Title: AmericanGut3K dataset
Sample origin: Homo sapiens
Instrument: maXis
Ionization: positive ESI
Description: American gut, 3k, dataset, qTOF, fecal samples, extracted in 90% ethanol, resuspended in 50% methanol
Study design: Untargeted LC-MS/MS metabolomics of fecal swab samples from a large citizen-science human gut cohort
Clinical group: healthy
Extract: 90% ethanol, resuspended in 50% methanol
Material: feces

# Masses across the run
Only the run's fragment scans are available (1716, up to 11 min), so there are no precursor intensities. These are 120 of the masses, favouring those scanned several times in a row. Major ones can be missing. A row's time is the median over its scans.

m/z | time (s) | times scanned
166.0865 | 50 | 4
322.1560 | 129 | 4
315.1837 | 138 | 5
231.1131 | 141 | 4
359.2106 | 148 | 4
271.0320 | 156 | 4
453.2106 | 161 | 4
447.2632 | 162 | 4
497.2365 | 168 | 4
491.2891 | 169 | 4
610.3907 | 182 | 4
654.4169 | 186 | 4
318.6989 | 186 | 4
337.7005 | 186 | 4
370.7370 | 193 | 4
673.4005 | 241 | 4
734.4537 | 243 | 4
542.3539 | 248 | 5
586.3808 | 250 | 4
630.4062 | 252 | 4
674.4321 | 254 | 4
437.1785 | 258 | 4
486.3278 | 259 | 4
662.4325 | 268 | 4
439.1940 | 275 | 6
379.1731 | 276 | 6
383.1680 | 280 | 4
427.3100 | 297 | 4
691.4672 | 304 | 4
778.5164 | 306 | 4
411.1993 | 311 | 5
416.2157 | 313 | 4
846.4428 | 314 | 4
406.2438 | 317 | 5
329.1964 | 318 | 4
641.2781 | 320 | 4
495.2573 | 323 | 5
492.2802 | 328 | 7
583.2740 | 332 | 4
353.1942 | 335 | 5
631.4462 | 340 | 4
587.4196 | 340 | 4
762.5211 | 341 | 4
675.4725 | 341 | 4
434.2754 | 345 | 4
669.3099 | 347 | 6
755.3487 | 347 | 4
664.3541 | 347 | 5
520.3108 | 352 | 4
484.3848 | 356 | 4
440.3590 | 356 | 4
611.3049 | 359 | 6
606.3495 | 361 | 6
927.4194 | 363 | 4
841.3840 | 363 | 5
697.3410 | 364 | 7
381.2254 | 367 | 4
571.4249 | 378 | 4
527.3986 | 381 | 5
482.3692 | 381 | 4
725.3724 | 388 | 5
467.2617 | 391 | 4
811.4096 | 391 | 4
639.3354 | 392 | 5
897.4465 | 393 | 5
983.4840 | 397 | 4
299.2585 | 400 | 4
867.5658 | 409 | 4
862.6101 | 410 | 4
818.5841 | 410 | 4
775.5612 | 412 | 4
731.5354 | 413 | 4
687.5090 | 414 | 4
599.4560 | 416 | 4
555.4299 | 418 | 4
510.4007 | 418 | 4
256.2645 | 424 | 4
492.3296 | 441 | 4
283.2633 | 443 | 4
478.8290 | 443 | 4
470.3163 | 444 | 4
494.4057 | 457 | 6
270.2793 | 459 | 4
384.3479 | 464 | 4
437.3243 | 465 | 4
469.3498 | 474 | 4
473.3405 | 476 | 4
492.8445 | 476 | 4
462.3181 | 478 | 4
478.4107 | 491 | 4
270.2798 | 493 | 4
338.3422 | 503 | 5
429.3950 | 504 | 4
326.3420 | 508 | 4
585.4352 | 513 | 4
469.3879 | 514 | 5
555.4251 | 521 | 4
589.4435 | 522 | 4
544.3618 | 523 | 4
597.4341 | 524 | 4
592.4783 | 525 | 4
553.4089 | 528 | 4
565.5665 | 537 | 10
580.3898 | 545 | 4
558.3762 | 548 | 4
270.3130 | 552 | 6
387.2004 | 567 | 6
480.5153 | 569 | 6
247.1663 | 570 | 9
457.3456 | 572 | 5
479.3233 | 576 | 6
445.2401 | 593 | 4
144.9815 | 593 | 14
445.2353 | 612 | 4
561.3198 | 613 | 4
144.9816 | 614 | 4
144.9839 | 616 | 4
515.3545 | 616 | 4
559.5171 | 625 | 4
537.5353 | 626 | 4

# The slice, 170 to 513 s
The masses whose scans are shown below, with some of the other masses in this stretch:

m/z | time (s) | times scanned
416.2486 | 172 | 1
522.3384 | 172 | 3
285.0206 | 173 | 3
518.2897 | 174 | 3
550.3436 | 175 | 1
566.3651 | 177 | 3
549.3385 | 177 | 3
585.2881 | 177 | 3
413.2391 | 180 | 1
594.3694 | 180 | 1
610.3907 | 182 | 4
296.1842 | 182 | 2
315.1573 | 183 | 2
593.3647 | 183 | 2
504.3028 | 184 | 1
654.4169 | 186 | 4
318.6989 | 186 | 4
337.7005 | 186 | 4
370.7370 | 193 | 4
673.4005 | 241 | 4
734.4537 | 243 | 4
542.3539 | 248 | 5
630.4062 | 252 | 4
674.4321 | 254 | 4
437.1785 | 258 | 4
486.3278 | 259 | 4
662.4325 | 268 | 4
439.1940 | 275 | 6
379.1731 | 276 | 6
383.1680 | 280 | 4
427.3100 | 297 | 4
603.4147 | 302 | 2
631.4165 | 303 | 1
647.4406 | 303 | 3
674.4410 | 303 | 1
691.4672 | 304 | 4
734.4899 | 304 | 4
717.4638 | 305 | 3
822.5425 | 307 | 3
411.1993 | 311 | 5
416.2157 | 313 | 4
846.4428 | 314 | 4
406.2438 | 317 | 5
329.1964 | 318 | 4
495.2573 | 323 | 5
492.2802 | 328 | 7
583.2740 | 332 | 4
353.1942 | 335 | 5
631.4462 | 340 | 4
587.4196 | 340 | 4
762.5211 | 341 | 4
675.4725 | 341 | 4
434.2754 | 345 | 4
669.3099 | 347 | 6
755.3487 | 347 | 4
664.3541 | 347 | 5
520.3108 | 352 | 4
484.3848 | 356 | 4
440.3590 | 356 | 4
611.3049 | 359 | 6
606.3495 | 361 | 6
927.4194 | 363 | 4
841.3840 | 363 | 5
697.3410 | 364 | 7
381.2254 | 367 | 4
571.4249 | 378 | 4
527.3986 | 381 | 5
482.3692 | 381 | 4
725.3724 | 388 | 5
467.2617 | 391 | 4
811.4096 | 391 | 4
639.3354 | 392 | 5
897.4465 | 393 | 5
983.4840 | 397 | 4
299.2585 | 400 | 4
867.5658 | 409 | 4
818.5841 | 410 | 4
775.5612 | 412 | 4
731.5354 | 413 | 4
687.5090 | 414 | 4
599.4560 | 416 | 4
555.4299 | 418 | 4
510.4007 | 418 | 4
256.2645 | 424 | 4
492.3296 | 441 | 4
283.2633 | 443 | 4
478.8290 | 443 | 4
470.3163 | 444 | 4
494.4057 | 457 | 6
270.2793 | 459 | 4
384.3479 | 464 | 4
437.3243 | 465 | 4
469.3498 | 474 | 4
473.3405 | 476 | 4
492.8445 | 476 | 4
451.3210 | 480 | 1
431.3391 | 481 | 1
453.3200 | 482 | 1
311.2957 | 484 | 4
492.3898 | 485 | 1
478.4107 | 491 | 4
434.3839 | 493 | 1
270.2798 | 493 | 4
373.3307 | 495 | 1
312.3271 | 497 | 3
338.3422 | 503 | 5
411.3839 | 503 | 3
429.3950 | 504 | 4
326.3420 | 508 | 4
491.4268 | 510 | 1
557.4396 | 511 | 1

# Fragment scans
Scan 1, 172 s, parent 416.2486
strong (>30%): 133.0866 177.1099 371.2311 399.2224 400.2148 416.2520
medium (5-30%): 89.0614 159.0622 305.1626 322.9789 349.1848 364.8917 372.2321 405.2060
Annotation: Precursor loses NH3 to 399.2224.

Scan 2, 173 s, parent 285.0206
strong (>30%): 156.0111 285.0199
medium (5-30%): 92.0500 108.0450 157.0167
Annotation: Likely Sulfachloropyridazine, Nc1ccc(S(=O)(=O)Nc2ccc(Cl)nn2)cc1 (C10H9ClN4O2S, [M+H]+). Class: Benzene and substituted derivatives.
Annotated peaks: 92.0500 = C6H6N+ from *c1ccc(N)cc1 | 108.0450 = C6H6NO+ loss of C4H4ClN3OS | 156.0111 = C6H6NO2S+ from *S(=O)(=O)c1ccc(N)cc1 | 285.0199 = C10H10ClN4O2S+ precursor
Candidates for C10H9ClN4O2S [M+H]+, with the chance of each: 0.90 Sulfachloropyridazine, Nc1ccc(S(=O)(=O)Nc2ccc(Cl)nn2)cc1 | 0.04 Sulfaclozine, Nc1ccc(S(=O)(=O)Nc2cncc(Cl)n2)cc1 | 0.06 none of these

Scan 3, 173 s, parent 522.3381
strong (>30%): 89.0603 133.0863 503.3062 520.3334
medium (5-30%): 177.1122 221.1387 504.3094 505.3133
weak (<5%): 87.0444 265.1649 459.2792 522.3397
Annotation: By mass alone: 89.0603 C4H9O2+. Often a marker: 89.0603 (polyethylene glycol unit); isomers are possible.

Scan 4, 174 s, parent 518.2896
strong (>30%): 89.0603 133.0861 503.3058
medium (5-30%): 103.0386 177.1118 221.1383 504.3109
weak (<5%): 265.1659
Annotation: By mass alone: 103.0386 C4H7O3+, 89.0603 C4H9O2+. Often a marker: 89.0603 (polyethylene glycol unit); isomers are possible.

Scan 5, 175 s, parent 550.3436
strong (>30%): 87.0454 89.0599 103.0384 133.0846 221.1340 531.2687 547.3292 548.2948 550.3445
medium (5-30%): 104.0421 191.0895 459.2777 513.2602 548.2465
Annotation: Tentative composition C23H52NO13+. A better scan would help confirm this.

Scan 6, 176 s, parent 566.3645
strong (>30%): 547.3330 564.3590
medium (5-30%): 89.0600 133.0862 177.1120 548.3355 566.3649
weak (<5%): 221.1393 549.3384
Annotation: By mass alone: 89.0600 C4H9O2+. Often a marker: 89.0600 (polyethylene glycol unit); isomers are possible.

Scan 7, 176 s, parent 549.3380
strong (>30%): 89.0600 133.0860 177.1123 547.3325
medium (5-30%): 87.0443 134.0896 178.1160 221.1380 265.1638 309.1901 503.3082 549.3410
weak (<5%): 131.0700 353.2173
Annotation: By mass alone: 89.0600 C4H9O2+, 87.0443 C4H7O2+. Often a marker: 89.0600 (polyethylene glycol unit); isomers are possible.

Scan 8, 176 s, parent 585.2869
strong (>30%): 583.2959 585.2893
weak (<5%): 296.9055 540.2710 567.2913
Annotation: Tentative composition C24H50KO13+. A better scan would help confirm this.

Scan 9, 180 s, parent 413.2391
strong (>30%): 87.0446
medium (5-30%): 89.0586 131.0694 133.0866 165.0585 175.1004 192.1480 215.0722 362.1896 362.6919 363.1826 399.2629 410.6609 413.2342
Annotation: Likely formula C18H36O10 ([M+H]+, ion C18H37O10+).
Annotated peaks: 87.0446 = C4H7O2+ | 89.0586 = C4H9O2+ | 131.0694 = C6H11O3+ | 413.2342 = C18H37O10+ precursor

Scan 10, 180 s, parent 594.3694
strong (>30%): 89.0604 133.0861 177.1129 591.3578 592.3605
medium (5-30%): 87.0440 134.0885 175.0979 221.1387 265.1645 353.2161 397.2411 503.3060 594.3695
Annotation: Likely formula C25H52O14 ([M+NH4]+, ion C25H56NO14+). Class: Organooxygen compounds.
Annotated peaks: 87.0440 = C4H7O2+ | 89.0604 = C4H9O2+ | 221.1387 = C10H21O5+ | 265.1645 = C12H25O6+ | 503.3060 = C22H47O12+ loss of C3H9NO2 | 594.3695 = C25H56NO14+ precursor
Candidates for C25H52O14 [M+NH4]+, with the chance of each: 0.08 OCCOCCOCCOCCOCCOCCOCCOCCOCCOCCOCCOCCOCO (in silico) | 0.05 OCCOCCOCCOCCOCCOCCOCCOCCOCCOCCOCCOCC(O)CO (in silico) | 0.87 none of these

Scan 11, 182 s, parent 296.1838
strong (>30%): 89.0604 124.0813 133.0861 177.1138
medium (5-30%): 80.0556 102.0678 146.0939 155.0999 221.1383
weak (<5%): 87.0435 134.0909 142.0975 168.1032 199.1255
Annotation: Tentative composition C16H26NO4+. A better scan would help confirm this.
Annotated peaks: 87.0435 = C4H7O2+

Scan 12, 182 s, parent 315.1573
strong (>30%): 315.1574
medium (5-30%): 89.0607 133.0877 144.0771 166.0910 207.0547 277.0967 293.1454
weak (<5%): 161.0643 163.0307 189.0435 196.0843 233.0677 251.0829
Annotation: Tentative composition C19H23O4+. A better scan would help confirm this.

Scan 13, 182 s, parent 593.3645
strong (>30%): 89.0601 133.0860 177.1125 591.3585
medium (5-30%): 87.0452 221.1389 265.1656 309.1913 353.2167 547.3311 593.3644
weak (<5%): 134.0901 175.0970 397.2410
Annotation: By mass alone: 89.0601 C4H9O2+. Often a marker: 89.0601 (polyethylene glycol unit); isomers are possible.

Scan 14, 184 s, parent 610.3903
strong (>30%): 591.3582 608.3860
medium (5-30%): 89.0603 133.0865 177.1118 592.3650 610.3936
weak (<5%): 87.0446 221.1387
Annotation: By mass alone: 89.0603 C4H9O2+. Often a marker: 89.0603 (polyethylene glycol unit); isomers are possible.

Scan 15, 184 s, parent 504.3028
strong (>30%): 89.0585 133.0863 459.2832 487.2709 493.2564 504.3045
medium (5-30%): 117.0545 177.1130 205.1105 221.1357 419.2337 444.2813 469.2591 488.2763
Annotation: By mass alone: 117.0545 C5H9O3+, 89.0585 C4H9O2+. Often a marker: 89.0585 (polyethylene glycol unit); isomers are possible.

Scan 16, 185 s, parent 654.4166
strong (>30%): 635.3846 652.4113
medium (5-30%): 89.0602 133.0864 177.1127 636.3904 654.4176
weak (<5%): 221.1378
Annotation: Tentatively HO-PEG14-OH, OCCOCCOCCOCCOCCOCCOCCOCCOCCOCCOCCOCCOCCOCCO (C28H58O15, [M+NH4]+). The selected precursor is its M+2 isotope peak.

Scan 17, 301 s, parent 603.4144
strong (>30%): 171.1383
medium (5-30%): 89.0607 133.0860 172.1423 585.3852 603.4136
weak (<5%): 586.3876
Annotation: By mass alone: 171.1383 C10H19O2+.

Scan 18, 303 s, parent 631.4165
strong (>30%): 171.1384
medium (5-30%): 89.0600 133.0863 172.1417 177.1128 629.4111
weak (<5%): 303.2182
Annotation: By mass alone: 171.1384 C10H19O2+, 89.0600 C4H9O2+.

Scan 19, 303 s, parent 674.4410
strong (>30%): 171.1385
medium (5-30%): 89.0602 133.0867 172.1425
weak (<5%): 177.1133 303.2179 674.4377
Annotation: By mass alone: 171.1385 C10H19O2+, 89.0602 C4H9O2+.

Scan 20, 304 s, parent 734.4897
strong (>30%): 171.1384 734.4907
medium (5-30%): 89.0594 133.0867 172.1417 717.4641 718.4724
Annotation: Likely CCCCCCCC(=O)OCCOCCOCCOCCOCCOCCOCCOCCOCCOCCOCCOCCOCCO (C34H68O15, [M+NH4]+). Class: Fatty Acyls.
Annotated peaks: 89.0594 = C4H9O2+ from *CCOCCO | 171.1384 = C10H19O2+ from *CCOC(=O)CCCCCCC | 717.4641 = C34H69O15+ loss of NH3 | 734.4907 = C34H72NO15+ precursor
Candidates for C34H68O15 [M+NH4]+, with the chance of each: 0.74 CCCCCCCC(=O)OCCOCCOCCOCCOCCOCCOCCOCCOCCOCCOCCOCCOCCO | 0.04 CCCCC(CC)C(=O)OCCOCCOCCOCCOCCOCCOCCOCCOCCOCCOCCOCCOCCO | 0.22 none of these

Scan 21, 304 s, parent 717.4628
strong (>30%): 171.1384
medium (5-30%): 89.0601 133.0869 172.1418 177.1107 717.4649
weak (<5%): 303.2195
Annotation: Comes out with scan 20, and the two masses fit one molecule, C34H68O15, as [M+NH4]+ there and [M+H]+ here. Likely CCCCCCCC(=O)OCCOCCOCCOCCOCCOCCOCCOCCOCCOCCOCCOCCOCCO (C34H68O15, [M+H]+). Class: Fatty Acyls.
Annotated peaks: 89.0601 = C4H9O2+ from *CCOCCO | 171.1384 = C10H19O2+ from *CCOC(=O)CCCCCCC | 717.4649 = C34H69O15+ precursor
Candidates for C34H68O15 [M+H]+, with the chance of each: 0.75 CCCCCCCC(=O)OCCOCCOCCOCCOCCOCCOCCOCCOCCOCCOCCOCCOCCO | 0.25 none of these

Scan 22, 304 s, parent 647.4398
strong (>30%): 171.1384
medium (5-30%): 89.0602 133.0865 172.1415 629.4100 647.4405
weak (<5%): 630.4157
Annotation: By mass alone: 171.1384 C10H19O2+, 89.0602 C4H9O2+. Ranked ion formulas (unconfirmed): C40H59N2O5+ 0.08.

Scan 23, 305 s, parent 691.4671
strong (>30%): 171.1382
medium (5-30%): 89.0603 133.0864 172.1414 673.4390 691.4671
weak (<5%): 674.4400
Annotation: Tentatively CCCCCCCC(=O)OCCOCCOCCOCCOCCOCCOCCOCCOCCOCCOCCOCCO (C32H64O14, [M+NH4]+). The selected precursor is its M+1 isotope peak.

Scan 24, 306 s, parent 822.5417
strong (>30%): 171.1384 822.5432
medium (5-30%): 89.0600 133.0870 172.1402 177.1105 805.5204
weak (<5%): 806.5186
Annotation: Likely CCCCCCCC(=O)OCCOCCOCCOCCOCCOCCOCCOCCOCCOCCOCCOCCOCCOCCOCCO (C38H76O17, [M+NH4]+). Class: Fatty Acyls.
Annotated peaks: 89.0600 = C4H9O2+ from *CCOCCO | 171.1384 = C10H19O2+ from *CCOC(=O)CCCCCCC | 822.5432 = C38H80NO17+ precursor
Candidates for C38H76O17 [M+NH4]+, with the chance of each: 0.73 CCCCCCCC(=O)OCCOCCOCCOCCOCCOCCOCCOCCOCCOCCOCCOCCOCCOCCOCCO | 0.04 CCCCC(CC)C(=O)OCCOCCOCCOCCOCCOCCOCCOCCOCCOCCOCCOCCOCCOCCOCCO | 0.23 none of these

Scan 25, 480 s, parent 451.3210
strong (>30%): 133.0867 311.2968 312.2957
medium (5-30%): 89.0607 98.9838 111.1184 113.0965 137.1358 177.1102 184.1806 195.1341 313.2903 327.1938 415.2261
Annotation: By mass alone: 113.0965 C7H13O+.

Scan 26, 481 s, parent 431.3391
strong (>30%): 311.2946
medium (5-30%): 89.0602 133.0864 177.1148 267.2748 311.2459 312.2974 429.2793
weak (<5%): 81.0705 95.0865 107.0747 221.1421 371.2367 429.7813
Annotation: Tentative composition C24H47O6+. A better scan would help confirm this.
Annotated peaks: 81.0705 = C6H9+ | 311.2946 = C20H39O2+ loss of C4H8O4

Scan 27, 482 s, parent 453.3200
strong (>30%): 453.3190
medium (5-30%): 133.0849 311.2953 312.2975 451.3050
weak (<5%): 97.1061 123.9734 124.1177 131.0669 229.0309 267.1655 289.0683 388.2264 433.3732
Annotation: Tentative composition C26H45O6+.

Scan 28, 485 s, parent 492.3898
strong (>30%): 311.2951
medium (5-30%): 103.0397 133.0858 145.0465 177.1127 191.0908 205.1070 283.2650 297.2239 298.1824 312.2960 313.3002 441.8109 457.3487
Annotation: Tentatively 2-[2-[2-(2-octadecanoyloxyethoxy)ethoxy]ethoxy]acetic acid, CCCCCCCCCCCCCCCCCC(=O)OCCOCCOCCOCC(=O)O or a related isomer (C26H50O7, [M+NH4]+).
Annotated peaks: 103.0397 = C4H7O3+ | 191.0908 = C8H15O5+ | 205.1070 = C9H17O5+ | 311.2951 = C20H39O2+ loss of C6H15NO5 | 457.3487 = C26H49O6+ loss of H2O + NH3

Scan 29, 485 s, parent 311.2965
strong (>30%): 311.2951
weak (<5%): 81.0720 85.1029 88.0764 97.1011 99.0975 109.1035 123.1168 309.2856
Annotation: Tentative composition C20H39O2+. A better scan would help confirm this.

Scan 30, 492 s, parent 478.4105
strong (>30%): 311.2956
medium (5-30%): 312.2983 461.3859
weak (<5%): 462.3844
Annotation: The ion is C26H56NO6+. Some main peaks are unassigned, so the spectrum may be mixed.

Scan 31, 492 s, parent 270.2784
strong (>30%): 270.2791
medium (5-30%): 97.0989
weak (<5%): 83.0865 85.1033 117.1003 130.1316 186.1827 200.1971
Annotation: Tentative composition C17H36NO+.

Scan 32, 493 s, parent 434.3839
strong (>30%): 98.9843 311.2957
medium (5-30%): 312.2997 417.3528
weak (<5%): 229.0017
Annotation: The ion is C24H52NO5+. Some main peaks are unassigned, so the spectrum may be mixed.

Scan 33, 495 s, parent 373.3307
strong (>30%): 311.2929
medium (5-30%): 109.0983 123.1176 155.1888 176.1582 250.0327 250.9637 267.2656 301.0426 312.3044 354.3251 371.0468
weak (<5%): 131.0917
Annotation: The ion is C22H45O4+. A better scan would help confirm this.
Annotated peaks: 123.1176 = C9H15+ | 311.2929 = C20H39O2+ loss of C2H6O2
Candidates for C22H44O4 [M+H]+, with the chance of each: 0.35 2-(2-hydroxyethoxy)ethyl octadecanoate, CCCCCCCCCCCCCCCCCC(=O)OCCOCCO | 0.17 2-(2-hydroxyethoxy)ethyl 16-methylheptadecanoate, CC(C)CCCCCCCCCCCCCCC(=O)OCCOCCO | 0.05 2-(2-hydroxyethoxy)ethyl 2-octyldecanoate, CCCCCCCCC(CCCCCCCC)C(=O)OCCOCCO | 0.43 none of these

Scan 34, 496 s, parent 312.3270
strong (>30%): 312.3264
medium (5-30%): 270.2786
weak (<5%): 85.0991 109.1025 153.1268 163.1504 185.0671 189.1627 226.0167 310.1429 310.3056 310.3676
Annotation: Tentative composition C20H42NO+. A better scan would help confirm this.

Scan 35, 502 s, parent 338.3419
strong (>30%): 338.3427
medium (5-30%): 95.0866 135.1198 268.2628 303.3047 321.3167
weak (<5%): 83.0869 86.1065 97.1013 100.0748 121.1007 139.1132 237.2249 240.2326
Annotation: The ion is C22H44NO+. A better scan would help confirm this.

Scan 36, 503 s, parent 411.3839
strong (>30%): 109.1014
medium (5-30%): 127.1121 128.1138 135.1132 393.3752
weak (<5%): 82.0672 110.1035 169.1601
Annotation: The ion is C26H51O3+. A better scan would help confirm this.
Annotated peaks: 109.1014 = C8H13+ | 127.1121 = C8H15O+
Candidates for C26H50O3 [M+H]+, with the chance of each: 0.12 4-(oxolan-2-yl)butan-2-yl octadecanoate, CCCCCCCCCCCCCCCCCC(=O)OC(C)CCC1CCCO1 | 0.88 none of these

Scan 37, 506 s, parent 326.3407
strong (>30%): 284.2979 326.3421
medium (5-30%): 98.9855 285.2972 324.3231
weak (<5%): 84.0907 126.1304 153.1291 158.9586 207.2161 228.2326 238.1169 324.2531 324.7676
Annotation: The ion is C21H44NO+. A better scan would help confirm this.

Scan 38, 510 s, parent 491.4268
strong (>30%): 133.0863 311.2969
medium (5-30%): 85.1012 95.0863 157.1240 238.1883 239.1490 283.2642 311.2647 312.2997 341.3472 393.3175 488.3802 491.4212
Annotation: Tentative composition C28H59O6+. A better scan would help confirm this. Some main peaks are unassigned, so the spectrum may be mixed.

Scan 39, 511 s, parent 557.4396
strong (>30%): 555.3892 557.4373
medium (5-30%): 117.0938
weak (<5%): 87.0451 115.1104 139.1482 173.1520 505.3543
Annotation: Tentative composition C30H62NaO7+. Another ion of the same compound would help confirm this.

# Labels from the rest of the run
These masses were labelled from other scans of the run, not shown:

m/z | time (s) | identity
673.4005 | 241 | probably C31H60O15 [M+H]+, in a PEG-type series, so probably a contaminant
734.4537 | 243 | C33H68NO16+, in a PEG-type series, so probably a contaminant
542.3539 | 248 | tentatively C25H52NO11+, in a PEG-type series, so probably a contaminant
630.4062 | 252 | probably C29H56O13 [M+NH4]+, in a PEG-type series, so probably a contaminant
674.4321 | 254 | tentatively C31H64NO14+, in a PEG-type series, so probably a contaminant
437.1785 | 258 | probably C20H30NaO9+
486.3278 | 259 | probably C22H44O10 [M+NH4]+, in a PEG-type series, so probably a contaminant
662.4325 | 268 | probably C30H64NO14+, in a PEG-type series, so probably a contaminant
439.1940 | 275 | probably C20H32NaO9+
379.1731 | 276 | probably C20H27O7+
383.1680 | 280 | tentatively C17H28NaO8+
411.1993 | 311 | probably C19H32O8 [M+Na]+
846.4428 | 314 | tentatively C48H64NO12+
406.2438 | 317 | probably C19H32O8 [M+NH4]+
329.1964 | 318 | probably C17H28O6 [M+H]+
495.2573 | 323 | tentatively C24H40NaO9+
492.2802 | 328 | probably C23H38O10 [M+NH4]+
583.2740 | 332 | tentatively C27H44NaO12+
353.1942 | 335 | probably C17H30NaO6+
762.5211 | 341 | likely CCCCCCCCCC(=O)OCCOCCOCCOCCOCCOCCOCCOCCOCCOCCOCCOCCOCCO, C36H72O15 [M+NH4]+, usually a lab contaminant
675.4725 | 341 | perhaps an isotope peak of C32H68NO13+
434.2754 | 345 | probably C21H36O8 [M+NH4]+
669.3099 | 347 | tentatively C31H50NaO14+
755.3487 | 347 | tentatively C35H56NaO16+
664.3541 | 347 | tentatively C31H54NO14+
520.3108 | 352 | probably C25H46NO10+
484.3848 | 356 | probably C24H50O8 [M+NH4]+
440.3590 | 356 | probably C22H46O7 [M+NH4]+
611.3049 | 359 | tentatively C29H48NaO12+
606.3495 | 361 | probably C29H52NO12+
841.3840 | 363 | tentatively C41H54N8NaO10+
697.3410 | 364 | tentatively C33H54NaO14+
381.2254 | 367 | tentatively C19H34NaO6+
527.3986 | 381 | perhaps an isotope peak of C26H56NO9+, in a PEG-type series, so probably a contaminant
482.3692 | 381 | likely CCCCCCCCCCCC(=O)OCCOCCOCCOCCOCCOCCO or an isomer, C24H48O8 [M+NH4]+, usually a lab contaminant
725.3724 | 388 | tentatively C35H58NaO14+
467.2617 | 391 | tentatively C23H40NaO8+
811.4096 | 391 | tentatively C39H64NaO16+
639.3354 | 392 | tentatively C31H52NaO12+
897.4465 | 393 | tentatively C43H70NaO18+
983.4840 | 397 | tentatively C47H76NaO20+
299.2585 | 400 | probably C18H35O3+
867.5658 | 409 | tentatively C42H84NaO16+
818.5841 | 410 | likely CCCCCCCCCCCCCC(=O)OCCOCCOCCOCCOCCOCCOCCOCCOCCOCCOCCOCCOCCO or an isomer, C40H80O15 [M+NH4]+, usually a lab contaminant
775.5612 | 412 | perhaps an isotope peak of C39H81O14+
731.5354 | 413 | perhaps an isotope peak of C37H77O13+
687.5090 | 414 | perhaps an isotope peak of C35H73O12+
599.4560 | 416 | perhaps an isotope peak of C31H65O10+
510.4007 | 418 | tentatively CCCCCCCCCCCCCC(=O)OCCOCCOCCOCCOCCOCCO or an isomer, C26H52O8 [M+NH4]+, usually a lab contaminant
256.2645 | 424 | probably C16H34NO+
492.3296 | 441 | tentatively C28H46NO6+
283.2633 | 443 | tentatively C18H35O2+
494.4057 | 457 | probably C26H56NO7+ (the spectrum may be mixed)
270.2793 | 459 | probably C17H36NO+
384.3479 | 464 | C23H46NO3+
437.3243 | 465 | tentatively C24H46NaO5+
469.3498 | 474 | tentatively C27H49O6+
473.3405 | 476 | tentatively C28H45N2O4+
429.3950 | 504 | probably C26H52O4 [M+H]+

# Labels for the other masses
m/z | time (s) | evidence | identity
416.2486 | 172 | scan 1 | unknown
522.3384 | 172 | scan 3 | unknown
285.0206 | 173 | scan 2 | likely Sulfachloropyridazine, C10H9ClN4O2S [M+H]+, often an added standard
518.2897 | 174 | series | likely an ethoxylated polymer, in a series 44.026 Da apart in neutral mass
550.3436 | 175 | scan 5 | tentatively C23H52NO13+, in a PEG-type series, so probably a contaminant
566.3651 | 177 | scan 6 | unknown
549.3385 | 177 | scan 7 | unknown
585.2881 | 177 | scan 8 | tentatively C24H50KO13+
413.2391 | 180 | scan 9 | probably C18H36O10 [M+H]+
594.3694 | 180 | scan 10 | probably C25H52O14 [M+NH4]+, in a PEG-type series, so probably a contaminant
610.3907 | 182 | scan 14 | unknown
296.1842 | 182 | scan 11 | tentatively C16H26NO4+
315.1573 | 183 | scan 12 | tentatively C19H23O4+
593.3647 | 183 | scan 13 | unknown
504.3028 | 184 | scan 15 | unknown
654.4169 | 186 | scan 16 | perhaps an isotope peak of C28H62NO15+
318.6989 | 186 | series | likely an ethoxylated polymer, in a series 44.026 Da apart in neutral mass
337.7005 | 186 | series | likely an ethoxylated polymer, in a series 44.026 Da apart in neutral mass
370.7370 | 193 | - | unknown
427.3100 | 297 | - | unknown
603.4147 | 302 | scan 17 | unknown
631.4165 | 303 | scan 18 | unknown
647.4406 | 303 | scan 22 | unknown
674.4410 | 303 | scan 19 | unknown
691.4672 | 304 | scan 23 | perhaps an isotope peak of C32H68NO14+
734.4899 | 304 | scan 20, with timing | probably [M+NH4]+ of the molecule that gives 717.4638 (C34H68O15), usually a lab contaminant
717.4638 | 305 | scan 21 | likely CCCCCCCC(=O)OCCOCCOCCOCCOCCOCCOCCOCCOCCOCCOCCOCCOCCO, C34H68O15 [M+H]+, usually a lab contaminant
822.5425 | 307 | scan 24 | likely CCCCCCCC(=O)OCCOCCOCCOCCOCCOCCOCCOCCOCCOCCOCCOCCOCCOCCOCCO, C38H76O17 [M+NH4]+, usually a lab contaminant
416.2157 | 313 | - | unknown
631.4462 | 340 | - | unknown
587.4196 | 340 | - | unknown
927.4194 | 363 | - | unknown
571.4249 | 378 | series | likely an ethoxylated polymer, in a series 44.026 Da apart in neutral mass
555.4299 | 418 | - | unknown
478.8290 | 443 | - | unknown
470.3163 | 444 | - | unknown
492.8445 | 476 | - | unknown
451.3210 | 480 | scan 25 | unknown
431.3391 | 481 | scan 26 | tentatively C24H47O6+
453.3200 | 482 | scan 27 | tentatively C26H45O6+
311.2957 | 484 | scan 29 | tentatively C20H39O2+
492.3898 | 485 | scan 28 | tentatively 2-[2-[2-(2-octadecanoyloxyethoxy)ethoxy]ethoxy]acetic acid or an isomer, C26H50O7 [M+NH4]+, usually a lab contaminant
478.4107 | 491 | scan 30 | probably C26H56NO6+ (the spectrum may be mixed)
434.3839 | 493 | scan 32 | probably C24H52NO5+ (the spectrum may be mixed)
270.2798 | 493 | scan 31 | tentatively C17H36NO+
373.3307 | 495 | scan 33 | probably C22H45O4+
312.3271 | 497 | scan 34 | tentatively C20H42NO+
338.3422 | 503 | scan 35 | probably C22H44NO+
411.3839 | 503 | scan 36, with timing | probably [M+H-H2O]+ of the molecule that gives 429.3950 (C26H52O4)
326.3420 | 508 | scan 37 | probably C21H44NO+
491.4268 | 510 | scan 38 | tentatively C28H59O6+ (the spectrum may be mixed)
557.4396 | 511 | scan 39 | tentatively C30H62NaO7+

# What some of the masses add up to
- At 305 s, 2 masses probably come from one molecule, likely CCCCCCCC(=O)OCCOCCOCCOCCOCCOCCOCCOCCOCCOCCOCCOCCOCCO (C34H68O15), usually a lab contaminant: 717.4638 [M+H]+ and 734.4899 [M+NH4]+.
- At 504 s, 2 masses probably come from one molecule, C26H52O4: 429.3950 [M+H]+ and 411.3839 [M+H-H2O]+.